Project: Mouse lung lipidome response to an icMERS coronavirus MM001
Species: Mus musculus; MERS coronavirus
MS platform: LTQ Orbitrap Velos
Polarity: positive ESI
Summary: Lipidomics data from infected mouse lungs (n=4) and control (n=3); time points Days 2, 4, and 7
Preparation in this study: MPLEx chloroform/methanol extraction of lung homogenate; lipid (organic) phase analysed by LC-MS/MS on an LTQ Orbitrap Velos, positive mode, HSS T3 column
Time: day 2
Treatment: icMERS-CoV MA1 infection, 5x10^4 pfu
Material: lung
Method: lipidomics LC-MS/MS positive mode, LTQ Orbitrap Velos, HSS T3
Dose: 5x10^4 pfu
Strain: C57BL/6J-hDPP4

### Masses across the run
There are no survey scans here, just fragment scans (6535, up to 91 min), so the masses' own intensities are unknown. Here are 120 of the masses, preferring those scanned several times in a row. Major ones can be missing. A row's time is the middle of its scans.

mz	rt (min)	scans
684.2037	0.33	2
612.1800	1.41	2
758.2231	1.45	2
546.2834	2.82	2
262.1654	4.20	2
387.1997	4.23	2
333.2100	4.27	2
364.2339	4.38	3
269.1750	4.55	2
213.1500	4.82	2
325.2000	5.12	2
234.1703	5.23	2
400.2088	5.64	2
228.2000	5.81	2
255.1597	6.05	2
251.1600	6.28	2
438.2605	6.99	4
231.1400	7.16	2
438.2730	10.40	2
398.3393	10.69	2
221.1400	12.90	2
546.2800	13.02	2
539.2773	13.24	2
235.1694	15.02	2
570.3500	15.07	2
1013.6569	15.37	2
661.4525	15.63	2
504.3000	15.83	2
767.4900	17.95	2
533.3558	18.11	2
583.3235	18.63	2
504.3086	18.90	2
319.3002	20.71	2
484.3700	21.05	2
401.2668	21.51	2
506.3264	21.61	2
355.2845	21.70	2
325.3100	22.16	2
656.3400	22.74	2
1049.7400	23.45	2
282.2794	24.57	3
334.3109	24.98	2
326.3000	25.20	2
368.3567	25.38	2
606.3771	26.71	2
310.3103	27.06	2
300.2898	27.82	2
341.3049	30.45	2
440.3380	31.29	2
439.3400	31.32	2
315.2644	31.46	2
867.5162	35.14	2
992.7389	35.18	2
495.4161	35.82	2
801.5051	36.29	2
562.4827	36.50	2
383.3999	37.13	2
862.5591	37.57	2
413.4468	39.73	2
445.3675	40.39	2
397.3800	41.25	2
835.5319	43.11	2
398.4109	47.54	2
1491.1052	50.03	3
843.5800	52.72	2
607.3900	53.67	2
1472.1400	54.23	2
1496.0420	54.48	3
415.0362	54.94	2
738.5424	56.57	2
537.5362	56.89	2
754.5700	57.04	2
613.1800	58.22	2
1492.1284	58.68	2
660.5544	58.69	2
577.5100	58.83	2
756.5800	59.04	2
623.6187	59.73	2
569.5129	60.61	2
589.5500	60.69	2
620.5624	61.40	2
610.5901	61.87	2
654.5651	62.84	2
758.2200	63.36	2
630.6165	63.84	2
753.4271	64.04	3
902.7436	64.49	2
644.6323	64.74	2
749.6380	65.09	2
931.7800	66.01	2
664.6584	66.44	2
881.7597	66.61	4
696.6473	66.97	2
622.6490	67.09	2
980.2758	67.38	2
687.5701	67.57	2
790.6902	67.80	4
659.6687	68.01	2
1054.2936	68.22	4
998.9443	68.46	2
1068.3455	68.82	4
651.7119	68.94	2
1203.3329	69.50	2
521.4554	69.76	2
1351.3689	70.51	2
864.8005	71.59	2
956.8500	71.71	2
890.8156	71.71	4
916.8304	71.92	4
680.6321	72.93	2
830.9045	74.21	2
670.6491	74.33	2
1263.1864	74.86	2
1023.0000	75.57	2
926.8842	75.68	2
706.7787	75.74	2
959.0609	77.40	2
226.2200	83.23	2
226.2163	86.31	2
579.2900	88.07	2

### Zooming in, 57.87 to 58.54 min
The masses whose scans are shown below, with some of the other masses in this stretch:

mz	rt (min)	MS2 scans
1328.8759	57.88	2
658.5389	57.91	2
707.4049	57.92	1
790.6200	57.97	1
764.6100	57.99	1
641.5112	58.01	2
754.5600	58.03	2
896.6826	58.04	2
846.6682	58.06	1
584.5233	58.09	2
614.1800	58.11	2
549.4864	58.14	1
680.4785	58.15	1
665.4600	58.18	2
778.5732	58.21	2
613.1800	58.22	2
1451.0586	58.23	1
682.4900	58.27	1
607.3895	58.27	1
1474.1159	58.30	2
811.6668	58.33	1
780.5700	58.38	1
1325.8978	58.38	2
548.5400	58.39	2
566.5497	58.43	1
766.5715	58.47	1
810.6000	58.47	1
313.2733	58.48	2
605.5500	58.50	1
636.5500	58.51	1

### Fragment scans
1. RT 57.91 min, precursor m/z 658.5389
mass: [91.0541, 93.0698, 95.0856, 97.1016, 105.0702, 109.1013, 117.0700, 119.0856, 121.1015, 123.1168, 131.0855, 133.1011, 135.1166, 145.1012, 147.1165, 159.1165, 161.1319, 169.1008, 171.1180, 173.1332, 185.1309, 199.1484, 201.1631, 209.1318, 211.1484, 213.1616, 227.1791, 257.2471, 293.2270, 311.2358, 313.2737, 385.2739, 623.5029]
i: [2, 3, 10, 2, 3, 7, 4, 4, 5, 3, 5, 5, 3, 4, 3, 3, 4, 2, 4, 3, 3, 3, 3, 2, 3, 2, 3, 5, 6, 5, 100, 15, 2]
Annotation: Assigned product ions: 385.2739 C25H37O3+, 313.2737 C19H37O3+, 293.2270 C22H29+, 257.2471 C16H33O2+, 109.1013 C8H13+, 95.0856 C7H11+. C41H68O5, seen as [M+NH4]+: DG 16:0_22:6. Chain lengths come from the fragments; sn-positions and double-bond positions are open. (diacylglycerol)

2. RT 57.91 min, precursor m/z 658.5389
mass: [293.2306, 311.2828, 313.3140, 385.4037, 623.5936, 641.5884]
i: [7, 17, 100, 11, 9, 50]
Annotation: Ion formula C41H72NO5+; adduct and structure open. This scan alone may not settle the call. Some main peaks are unassigned, so the spectrum may be mixed.

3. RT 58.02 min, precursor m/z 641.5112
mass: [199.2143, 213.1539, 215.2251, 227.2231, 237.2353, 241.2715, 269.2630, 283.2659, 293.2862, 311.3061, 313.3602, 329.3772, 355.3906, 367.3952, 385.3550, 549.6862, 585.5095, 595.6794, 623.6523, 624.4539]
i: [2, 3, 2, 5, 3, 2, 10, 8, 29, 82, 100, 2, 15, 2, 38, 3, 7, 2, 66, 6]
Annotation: Ion formula C41H69O5+; adduct and structure open. This scan alone may not settle the call. Some main peaks are unassigned, so the spectrum may be mixed.

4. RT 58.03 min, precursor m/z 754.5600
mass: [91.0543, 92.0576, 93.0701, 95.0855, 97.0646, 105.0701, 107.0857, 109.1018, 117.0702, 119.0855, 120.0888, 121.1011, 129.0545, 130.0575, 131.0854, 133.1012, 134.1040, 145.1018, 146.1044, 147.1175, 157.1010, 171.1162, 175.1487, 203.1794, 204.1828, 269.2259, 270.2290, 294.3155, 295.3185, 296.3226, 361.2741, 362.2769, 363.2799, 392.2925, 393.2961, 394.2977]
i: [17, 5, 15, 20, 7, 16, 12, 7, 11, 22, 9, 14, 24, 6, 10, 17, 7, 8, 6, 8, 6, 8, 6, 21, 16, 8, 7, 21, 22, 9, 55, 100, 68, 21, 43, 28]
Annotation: By mass alone: 133.1012 C10H13+, 119.0855 C9H11+, 105.0701 C8H9+, 95.0855 C7H11+, 91.0543 C7H7+. Commonly read as 91.0543 (benzyl or tropylium), though other structures fit. Formula: undetermined. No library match.

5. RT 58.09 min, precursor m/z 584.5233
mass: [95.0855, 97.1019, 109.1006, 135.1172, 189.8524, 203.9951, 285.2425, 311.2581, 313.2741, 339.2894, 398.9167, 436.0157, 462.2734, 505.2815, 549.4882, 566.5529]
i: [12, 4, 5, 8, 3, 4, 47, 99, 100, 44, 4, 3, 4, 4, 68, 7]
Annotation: Assigned product ions: 313.2741 C19H37O3+, 311.2581 C19H35O3+. diacylglycerol; DG 32:1; C35H66O5; [M+NH4]+.

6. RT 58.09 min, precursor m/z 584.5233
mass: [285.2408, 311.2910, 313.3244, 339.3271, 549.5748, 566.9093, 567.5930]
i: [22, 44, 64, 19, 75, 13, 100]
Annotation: Fragment formulas: 339.3271 C22H43O2+, 285.2408 C17H33O3+. Ion formula probably C35H70NO5+. Some main peaks are unassigned, so the spectrum may be mixed.

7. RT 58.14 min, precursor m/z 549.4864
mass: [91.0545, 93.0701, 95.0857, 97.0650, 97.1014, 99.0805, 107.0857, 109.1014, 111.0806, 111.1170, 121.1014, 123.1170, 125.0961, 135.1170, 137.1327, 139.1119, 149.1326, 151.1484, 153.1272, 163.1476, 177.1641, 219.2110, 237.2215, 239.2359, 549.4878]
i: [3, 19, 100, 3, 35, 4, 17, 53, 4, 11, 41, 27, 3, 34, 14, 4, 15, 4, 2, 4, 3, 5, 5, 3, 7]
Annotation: Peaks explained: 135.1170 C10H15+, 123.1170 C9H15+, 121.1014 C9H13+, 109.1014 C8H13+, 97.1014 C7H13+, 95.0857 C7H11+. Ion C35H65O4+, likely [M+H-H2O]+ of C35H66O5; structure open. Class: Glycerolipids.

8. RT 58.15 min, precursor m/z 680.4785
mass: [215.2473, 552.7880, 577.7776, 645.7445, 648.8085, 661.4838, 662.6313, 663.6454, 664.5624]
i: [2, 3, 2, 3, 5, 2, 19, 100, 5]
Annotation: Ion formula C42H67NO4P+; adduct and structure open. This ion alone may not settle the call. Some main peaks are unassigned, so the spectrum may be mixed.

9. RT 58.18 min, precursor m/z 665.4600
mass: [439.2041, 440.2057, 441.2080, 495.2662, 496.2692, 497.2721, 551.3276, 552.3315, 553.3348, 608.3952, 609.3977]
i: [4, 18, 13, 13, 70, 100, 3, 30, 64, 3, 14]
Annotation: Neutral losses: C4H8 to 609.3977. Ion formula probably C42H64O4P+. What was isolated is the M+2 isotope of that ion.

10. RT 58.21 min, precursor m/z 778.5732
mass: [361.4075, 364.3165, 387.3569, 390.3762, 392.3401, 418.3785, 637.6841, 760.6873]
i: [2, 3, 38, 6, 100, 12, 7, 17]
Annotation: Ion formula C45H81NO7P+; adduct and structure open. This scan alone may not settle the call.

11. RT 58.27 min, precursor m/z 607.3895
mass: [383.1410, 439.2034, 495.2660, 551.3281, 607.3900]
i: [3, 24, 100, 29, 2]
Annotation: Neutral losses: C4H8 to 551.3281. Assigned ions: 551.3281 C34H48O4P+, 495.2660 C30H40O4P+. Ion C38H56O4P+, likely [M+H]+ of C38H55O4P; structure open. Class: Organic phosphoric acids and derivatives.
Ranked candidates for C38H55O4P [M+H]+: CC(C)(C)c1ccc(OP(=O)(Oc2ccc(C(C)(C)C)cc2C(C)(C)C)Oc2ccc(C(C)(C)C)cc2C(C)(C)C)cc1 (in silico) (0.16); (2-tert-butylphenyl) bis(2,4-ditert-butylphenyl) phosphate, CC(C)(C)c1ccc(OP(=O)(Oc2ccccc2C(C)(C)C)Oc2ccc(C(C)(C)C)cc2C(C)(C)C)c(C(C)(C)C)c1 (0.04); something else (0.80)

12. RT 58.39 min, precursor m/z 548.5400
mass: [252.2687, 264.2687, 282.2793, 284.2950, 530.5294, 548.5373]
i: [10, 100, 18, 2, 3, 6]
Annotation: Assigned product ions: 282.2793 C18H36NO+, 264.2687 C18H34N+. Fragments are those of a ceramide. Mass fits Cer 18:1;O2/18:0, C36H71NO3, as [M+H-H2O]+. Double-bond positions are not determined.

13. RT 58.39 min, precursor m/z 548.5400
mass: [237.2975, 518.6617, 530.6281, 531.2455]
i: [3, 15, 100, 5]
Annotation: Ion formula C36H70NO2+; adduct and structure open. This scan alone may not settle the call. Some main peaks are unassigned, so the spectrum may be mixed.

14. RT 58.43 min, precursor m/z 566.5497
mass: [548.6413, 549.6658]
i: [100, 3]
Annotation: Ion formula probably C36H72NO3+. Some main peaks are unassigned, so the spectrum may be mixed.

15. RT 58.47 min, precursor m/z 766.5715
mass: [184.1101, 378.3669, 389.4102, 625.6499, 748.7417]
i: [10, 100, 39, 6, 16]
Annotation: Ion formula probably C44H81NO7P+. This scan alone may not settle the call. Some main peaks are unassigned, so the spectrum may be mixed.

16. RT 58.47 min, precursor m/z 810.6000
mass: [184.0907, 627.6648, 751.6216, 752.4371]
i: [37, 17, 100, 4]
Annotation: Ion formula probably C46H85NO8P+. Some main peaks are unassigned, so the spectrum may be mixed.

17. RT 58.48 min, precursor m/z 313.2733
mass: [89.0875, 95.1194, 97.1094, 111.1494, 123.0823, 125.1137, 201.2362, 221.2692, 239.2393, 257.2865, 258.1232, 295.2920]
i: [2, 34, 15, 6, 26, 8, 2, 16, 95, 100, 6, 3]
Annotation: Ion formula C19H37O3+; adduct and structure open. This scan alone may not settle the call.

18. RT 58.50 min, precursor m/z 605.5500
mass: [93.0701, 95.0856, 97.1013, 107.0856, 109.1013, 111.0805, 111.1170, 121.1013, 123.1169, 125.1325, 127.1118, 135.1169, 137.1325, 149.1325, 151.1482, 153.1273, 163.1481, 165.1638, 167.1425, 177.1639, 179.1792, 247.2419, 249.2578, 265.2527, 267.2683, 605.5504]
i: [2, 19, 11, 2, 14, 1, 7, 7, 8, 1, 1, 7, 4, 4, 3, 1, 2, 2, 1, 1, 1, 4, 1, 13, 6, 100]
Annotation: Assigned ions: 109.1013 C8H13+, 95.0856 C7H11+. Ion C39H73O4+, likely [M+H-H2O]+ of C39H74O5; structure open. Class: Glycerolipids.

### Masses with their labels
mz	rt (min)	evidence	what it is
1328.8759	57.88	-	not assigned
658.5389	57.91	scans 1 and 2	putatively DG 16:0_22:6, C41H68O5 [M+NH4]+
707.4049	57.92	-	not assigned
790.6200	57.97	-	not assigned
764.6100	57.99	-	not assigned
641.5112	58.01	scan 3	probably C41H69O5+ (the spectrum may be mixed)
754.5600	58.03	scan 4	not assigned
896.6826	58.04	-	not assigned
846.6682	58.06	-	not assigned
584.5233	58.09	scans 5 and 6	DG 32:1, C35H66O5 [M+NH4]+
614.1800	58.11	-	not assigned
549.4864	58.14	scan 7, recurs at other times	probably C35H66O5 [M+H-H2O]+ (perhaps background, or a peak's tail)
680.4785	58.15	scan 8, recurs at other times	probably C42H67NO4P+ (the spectrum may be mixed) (perhaps background, or a peak's tail)
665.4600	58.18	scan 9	perhaps an isotope peak of C42H64O4P+
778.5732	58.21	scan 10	probably C45H81NO7P+
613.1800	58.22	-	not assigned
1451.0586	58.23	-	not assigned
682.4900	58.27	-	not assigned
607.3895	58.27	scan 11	probably C38H55O4P [M+H]+
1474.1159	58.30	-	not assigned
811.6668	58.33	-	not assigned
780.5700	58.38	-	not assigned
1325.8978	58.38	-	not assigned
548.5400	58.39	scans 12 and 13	Cer 18:1;O2/18:0, C36H71NO3 [M+H-H2O]+
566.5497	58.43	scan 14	tentatively C36H72NO3+ (the spectrum may be mixed)
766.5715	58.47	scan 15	tentatively C44H81NO7P+ (the spectrum may be mixed)
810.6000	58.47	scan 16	tentatively C46H85NO8P+ (the spectrum may be mixed)
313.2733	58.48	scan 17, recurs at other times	probably C19H37O3+ (perhaps background, or a peak's tail)
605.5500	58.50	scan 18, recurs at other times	probably C39H74O5 [M+H-H2O]+ (perhaps background, or a peak's tail)
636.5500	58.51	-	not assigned